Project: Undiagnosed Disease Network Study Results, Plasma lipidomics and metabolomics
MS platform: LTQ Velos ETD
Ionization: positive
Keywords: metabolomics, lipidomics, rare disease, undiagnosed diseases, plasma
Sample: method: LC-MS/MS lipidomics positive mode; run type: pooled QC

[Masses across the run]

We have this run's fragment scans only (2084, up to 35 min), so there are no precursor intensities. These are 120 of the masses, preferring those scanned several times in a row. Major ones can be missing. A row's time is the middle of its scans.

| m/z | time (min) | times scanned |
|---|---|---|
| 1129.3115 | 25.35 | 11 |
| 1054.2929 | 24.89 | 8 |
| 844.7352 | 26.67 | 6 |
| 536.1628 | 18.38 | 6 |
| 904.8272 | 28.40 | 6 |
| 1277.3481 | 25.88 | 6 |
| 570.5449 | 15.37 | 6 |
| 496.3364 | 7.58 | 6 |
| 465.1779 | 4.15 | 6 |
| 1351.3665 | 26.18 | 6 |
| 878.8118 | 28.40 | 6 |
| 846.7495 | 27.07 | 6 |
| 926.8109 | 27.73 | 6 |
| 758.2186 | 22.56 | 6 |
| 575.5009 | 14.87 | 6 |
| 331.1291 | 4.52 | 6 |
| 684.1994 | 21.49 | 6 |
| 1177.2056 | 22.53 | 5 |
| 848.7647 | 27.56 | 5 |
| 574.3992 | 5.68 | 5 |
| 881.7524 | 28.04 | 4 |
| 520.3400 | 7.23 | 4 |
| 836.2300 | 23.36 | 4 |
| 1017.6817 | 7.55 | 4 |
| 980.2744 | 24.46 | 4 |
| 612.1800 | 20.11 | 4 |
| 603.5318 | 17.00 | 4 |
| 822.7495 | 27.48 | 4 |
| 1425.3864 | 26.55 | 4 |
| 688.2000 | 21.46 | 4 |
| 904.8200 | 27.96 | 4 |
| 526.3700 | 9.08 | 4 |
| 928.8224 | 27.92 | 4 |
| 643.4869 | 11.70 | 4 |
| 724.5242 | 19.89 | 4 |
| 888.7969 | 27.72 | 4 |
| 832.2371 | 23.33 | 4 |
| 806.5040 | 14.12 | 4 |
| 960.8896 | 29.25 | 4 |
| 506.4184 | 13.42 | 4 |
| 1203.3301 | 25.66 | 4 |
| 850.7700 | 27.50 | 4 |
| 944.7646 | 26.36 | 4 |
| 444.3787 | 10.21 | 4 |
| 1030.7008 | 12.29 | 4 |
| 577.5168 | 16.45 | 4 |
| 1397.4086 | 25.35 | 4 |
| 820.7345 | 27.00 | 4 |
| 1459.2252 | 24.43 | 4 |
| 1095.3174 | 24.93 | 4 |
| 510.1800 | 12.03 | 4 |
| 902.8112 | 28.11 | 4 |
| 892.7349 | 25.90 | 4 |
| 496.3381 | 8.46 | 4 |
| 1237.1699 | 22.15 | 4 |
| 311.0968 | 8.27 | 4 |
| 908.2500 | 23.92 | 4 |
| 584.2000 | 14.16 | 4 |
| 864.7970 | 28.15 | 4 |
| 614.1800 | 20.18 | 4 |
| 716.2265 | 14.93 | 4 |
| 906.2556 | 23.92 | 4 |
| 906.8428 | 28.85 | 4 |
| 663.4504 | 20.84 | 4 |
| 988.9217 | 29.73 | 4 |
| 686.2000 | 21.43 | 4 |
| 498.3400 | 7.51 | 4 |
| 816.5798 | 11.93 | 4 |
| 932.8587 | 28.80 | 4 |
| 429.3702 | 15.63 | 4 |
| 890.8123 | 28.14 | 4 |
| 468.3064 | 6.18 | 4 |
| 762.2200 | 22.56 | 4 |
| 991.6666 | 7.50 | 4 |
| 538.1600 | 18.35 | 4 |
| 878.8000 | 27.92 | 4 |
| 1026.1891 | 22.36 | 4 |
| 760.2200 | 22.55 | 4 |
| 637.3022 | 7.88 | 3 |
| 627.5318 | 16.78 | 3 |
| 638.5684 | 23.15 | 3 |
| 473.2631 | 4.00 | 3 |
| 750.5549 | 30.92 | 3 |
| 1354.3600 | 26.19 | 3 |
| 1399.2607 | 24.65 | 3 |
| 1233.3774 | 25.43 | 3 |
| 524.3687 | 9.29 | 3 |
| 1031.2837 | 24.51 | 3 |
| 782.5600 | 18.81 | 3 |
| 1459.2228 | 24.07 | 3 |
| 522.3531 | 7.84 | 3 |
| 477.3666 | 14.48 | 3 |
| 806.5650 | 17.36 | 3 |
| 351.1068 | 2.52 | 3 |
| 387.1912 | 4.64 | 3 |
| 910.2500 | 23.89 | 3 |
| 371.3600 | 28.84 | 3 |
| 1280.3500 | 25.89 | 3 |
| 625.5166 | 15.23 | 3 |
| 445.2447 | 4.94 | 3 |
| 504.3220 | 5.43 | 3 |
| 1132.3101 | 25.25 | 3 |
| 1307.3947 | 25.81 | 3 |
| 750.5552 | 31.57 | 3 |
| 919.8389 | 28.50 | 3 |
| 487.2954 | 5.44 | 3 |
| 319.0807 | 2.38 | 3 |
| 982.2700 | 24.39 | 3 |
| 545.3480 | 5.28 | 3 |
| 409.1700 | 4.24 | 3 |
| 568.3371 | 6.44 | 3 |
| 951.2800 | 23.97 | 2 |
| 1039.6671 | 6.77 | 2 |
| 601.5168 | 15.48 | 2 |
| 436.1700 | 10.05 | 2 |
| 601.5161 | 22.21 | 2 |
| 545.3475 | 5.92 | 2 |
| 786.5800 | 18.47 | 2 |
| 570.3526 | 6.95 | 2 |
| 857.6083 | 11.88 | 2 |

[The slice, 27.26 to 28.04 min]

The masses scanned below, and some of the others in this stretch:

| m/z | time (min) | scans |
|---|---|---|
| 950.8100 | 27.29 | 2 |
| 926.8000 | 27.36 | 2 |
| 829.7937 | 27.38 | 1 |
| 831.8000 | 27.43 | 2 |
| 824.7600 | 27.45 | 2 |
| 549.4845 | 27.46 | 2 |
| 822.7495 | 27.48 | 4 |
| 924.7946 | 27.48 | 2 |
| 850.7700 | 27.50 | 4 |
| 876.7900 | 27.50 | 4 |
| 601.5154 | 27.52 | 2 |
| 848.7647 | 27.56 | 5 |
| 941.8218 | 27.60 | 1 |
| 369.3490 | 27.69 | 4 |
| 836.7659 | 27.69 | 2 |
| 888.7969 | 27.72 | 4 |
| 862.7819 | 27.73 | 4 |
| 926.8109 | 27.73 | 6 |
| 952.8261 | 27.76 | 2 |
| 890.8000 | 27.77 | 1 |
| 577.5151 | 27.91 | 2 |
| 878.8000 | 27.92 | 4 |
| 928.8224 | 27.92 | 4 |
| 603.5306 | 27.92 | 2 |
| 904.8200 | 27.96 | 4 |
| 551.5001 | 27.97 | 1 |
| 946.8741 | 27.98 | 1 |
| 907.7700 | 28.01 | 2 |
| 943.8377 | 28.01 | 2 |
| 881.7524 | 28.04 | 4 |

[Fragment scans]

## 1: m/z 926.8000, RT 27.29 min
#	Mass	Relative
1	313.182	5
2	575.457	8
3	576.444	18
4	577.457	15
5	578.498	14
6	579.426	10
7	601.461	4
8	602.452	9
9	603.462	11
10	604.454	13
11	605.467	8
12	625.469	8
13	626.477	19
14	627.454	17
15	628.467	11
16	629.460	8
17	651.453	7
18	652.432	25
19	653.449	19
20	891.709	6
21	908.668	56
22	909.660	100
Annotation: Composition C59H106NO6+; not identified further. The selected precursor is its M+2 isotope peak.

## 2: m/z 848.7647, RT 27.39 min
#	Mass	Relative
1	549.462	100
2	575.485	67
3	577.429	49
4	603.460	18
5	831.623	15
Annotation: Tentative composition C53H102NO6+. This scan alone may not settle the call. Much of the strong signal is not assigned to this ion.

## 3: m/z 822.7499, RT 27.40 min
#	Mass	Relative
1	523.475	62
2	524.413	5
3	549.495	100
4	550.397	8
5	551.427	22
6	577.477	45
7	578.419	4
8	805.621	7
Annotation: Tentative composition C51H100NO6+.

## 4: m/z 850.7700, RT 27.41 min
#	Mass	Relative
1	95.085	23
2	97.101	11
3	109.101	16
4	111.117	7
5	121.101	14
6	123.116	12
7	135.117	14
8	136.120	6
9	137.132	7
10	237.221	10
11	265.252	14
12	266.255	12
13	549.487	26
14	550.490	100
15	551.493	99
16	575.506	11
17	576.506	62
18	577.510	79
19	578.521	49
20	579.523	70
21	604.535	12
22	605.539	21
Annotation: Tentative composition C53H102NO6+. The selected precursor is its M+2 isotope peak.

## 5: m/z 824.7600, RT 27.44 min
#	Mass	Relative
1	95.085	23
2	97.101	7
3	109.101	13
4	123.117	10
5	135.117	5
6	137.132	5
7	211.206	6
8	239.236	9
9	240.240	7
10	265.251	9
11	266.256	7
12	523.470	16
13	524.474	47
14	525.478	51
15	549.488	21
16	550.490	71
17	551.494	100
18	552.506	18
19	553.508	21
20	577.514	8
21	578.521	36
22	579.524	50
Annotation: Tentative composition C51H100NO6+. The selected precursor is its M+2 isotope peak.

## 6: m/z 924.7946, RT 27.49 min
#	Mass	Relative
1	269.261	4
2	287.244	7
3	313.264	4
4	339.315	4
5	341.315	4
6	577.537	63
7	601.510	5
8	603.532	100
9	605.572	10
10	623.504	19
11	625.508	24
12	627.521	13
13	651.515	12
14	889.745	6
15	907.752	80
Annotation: Tentative composition C59H106NO6+. This scan alone may not settle the call. Confidence 0.79.
Fragment ions:
- 603.532 = C39H71O4+
- 623.504 = C41H67O4+
- 625.508 = C40H67NO4+•
- 627.521 = C40H69NO4+•

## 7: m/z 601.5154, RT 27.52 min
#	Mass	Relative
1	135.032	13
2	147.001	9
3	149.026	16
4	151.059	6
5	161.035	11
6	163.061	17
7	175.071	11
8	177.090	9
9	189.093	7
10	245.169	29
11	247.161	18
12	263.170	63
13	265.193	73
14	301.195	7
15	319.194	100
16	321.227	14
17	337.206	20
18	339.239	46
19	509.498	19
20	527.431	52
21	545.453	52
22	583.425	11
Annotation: Tentative composition C39H69O4+. This scan alone may not settle the call. Much of the strong signal is not assigned to this ion.

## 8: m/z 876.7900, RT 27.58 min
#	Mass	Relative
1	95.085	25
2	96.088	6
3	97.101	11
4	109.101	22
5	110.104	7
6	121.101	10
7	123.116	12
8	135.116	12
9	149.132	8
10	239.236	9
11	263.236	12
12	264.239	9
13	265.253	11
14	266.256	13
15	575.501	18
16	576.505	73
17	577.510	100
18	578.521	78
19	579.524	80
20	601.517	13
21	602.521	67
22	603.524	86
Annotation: Tentative composition C55H104NO6+. The selected precursor is its M+2 isotope peak.

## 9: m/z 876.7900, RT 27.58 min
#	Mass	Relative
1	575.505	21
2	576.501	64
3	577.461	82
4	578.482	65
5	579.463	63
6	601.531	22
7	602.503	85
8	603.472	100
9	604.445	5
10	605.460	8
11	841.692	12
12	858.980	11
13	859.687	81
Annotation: Tentative composition C55H104NO6+. The selected precursor is its M+2 isotope peak.

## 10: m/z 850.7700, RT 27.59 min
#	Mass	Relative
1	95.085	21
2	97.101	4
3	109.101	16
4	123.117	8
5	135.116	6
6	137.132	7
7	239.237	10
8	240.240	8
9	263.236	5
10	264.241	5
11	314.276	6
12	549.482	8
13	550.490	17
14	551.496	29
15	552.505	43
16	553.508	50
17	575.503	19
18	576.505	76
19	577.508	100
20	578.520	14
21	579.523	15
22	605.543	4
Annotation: Composition C53H102NO6+; not identified further. The selected precursor is its M+2 isotope peak.

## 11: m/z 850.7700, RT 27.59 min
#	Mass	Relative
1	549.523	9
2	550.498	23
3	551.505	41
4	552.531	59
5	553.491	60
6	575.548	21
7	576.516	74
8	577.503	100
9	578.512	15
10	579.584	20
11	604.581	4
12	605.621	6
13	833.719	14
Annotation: Tentative composition C53H102NO6+. Confidence 0.86. Class: Glycerolipids. The selected precursor is its M+2 isotope peak.

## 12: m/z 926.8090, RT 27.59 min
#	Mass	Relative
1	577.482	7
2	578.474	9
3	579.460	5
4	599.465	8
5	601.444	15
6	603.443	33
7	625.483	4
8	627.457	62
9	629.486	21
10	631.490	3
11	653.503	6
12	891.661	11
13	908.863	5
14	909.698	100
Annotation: Tentative composition C59H108NO6+. This scan alone may not settle the call. Much of the strong signal is not assigned to this ion.

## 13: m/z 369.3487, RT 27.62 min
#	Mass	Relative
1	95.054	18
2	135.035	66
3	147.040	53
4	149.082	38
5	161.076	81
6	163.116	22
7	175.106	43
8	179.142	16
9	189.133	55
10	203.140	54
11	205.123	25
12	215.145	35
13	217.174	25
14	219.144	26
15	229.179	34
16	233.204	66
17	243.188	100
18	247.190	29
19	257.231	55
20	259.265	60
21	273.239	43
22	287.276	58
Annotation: Composition C27H45+; not identified further. This scan alone may not settle the call. Much of the strong signal is not assigned to this ion.

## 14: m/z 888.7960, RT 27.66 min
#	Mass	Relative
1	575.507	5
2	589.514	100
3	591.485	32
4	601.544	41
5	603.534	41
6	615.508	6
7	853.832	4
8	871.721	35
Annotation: Tentative composition C56H106NO6+. This scan alone may not settle the call.

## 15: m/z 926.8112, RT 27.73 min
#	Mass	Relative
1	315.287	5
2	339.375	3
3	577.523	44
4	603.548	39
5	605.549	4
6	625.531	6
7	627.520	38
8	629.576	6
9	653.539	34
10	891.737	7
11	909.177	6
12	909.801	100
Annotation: Composition C59H108NO6+; not identified further. This scan alone may not settle the call.

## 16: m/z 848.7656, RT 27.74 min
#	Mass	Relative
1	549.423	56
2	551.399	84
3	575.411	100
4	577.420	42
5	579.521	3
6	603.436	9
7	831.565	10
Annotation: Composition C53H102NO6+; not identified further. This scan alone may not settle the call. Much of the strong signal is not assigned to this ion.

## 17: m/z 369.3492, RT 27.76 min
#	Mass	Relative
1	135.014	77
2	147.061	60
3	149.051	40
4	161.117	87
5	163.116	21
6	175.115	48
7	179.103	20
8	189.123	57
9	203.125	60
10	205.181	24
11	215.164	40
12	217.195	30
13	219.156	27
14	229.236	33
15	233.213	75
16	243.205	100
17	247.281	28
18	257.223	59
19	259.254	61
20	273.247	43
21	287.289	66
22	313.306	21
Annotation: Tentative composition C27H45+. This scan alone may not settle the call. Much of the strong signal is not assigned to this ion.

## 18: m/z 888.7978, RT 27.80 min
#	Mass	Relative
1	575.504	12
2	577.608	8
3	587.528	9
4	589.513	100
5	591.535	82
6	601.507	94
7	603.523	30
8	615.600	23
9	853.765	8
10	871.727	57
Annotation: Composition C56H106NO6+; not identified further. Confidence 1.00. Class: Glycerolipids.
Fragment ions:
- 575.504 = C37H67O4+
- 591.535 = C38H71O4+
- 601.507 = C38H67NO4+•
- 603.523 = C38H69NO4+•
- 853.765 = C56H101O5+ loss of H2O + NH3

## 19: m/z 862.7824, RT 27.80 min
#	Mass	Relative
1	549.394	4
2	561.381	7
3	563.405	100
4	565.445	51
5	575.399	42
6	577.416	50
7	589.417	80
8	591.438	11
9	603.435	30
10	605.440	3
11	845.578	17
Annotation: Tentative composition C54H104NO6+. This scan alone may not settle the call. Much of the strong signal is not assigned to this ion.

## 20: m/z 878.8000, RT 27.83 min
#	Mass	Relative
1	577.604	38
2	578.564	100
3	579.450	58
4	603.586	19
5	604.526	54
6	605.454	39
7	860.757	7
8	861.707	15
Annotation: Tentative composition C55H106NO6+. The selected precursor is its M+2 isotope peak.

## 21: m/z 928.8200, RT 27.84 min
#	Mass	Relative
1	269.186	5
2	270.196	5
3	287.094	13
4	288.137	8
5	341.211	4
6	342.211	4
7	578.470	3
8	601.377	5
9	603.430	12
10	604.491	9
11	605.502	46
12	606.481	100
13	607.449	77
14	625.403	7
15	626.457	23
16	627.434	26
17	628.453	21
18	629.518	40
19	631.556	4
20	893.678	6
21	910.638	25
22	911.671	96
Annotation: Composition C59H108NO6+; not identified further. The selected precursor is its M+2 isotope peak.

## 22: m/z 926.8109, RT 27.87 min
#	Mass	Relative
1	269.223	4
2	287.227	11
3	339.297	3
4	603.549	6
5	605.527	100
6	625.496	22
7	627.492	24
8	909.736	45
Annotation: Tentative composition C59H108NO6+. This scan alone may not settle the call. Much of the strong signal is not assigned to this ion.

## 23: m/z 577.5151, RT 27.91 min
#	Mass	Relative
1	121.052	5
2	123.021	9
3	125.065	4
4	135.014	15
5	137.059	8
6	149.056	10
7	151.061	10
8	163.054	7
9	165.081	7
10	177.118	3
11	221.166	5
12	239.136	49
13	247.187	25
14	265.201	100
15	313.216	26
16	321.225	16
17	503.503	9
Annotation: Composition C37H69O4+; not identified further. This scan alone may not settle the call. Much of the strong signal is not assigned to this ion.

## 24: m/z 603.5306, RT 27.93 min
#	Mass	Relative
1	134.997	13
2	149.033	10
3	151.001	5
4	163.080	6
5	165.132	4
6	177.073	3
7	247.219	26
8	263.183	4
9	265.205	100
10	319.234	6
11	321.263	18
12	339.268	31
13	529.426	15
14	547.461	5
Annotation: Composition C39H71O4+; not identified further. This scan alone may not settle the call. Much of the strong signal is not assigned to this ion.

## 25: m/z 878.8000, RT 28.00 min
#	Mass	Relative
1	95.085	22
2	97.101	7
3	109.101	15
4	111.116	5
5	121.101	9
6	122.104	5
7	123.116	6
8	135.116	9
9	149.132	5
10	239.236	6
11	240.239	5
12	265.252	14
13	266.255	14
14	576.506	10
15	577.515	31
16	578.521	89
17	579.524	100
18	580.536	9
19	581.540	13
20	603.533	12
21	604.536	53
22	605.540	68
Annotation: Tentative composition C55H106NO6+. The selected precursor is its M+2 isotope peak.

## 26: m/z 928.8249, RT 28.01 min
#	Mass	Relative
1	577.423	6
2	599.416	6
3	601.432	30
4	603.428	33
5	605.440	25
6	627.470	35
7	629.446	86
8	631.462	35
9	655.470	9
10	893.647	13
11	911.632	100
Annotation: Composition C59H110NO6+; not identified further. This scan alone may not settle the call. Much of the strong signal is not assigned to this ion.

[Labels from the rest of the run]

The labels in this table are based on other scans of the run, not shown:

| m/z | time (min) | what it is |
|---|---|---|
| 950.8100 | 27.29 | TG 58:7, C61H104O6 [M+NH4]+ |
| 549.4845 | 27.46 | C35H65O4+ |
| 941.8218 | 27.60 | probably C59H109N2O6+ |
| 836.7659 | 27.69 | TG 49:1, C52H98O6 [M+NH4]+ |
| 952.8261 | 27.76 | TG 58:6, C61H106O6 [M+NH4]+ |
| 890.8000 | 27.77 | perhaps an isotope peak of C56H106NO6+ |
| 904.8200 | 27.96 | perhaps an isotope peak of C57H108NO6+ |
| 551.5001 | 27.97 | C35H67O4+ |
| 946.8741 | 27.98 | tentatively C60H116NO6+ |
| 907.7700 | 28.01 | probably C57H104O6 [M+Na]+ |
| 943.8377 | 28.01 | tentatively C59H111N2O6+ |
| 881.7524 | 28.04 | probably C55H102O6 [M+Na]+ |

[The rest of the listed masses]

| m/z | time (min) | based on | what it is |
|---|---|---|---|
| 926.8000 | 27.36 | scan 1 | perhaps an isotope peak of C59H106NO6+ |
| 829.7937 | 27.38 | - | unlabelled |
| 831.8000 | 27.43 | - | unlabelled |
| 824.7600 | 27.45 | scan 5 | perhaps an isotope peak of C51H100NO6+ |
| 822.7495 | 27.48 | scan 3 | tentatively C51H100NO6+ |
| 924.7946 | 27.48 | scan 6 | tentatively C59H106NO6+ |
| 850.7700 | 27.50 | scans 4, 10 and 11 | perhaps an isotope peak of C53H102NO6+ |
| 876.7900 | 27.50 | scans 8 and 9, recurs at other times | perhaps an isotope peak of C55H104NO6+ (perhaps background, or a peak's tail) |
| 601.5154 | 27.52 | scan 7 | tentatively C39H69O4+ (the spectrum may be mixed) |
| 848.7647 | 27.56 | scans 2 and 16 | tentatively C53H102NO6+ (the spectrum may be mixed) |
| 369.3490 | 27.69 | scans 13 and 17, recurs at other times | probably C27H45+ (the spectrum may be mixed) (perhaps background, or a peak's tail) |
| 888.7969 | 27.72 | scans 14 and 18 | tentatively C56H106NO6+ |
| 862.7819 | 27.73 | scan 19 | tentatively C54H104NO6+ (the spectrum may be mixed) |
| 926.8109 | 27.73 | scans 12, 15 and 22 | tentatively C59H108NO6+ (the spectrum may be mixed) |
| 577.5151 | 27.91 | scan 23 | probably C37H69O4+ (the spectrum may be mixed) |
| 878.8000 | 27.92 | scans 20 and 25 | perhaps an isotope peak of C55H106NO6+ |
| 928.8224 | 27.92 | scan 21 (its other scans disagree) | perhaps an isotope peak of C59H108NO6+ |
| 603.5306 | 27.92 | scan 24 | probably C39H71O4+ (the spectrum may be mixed) |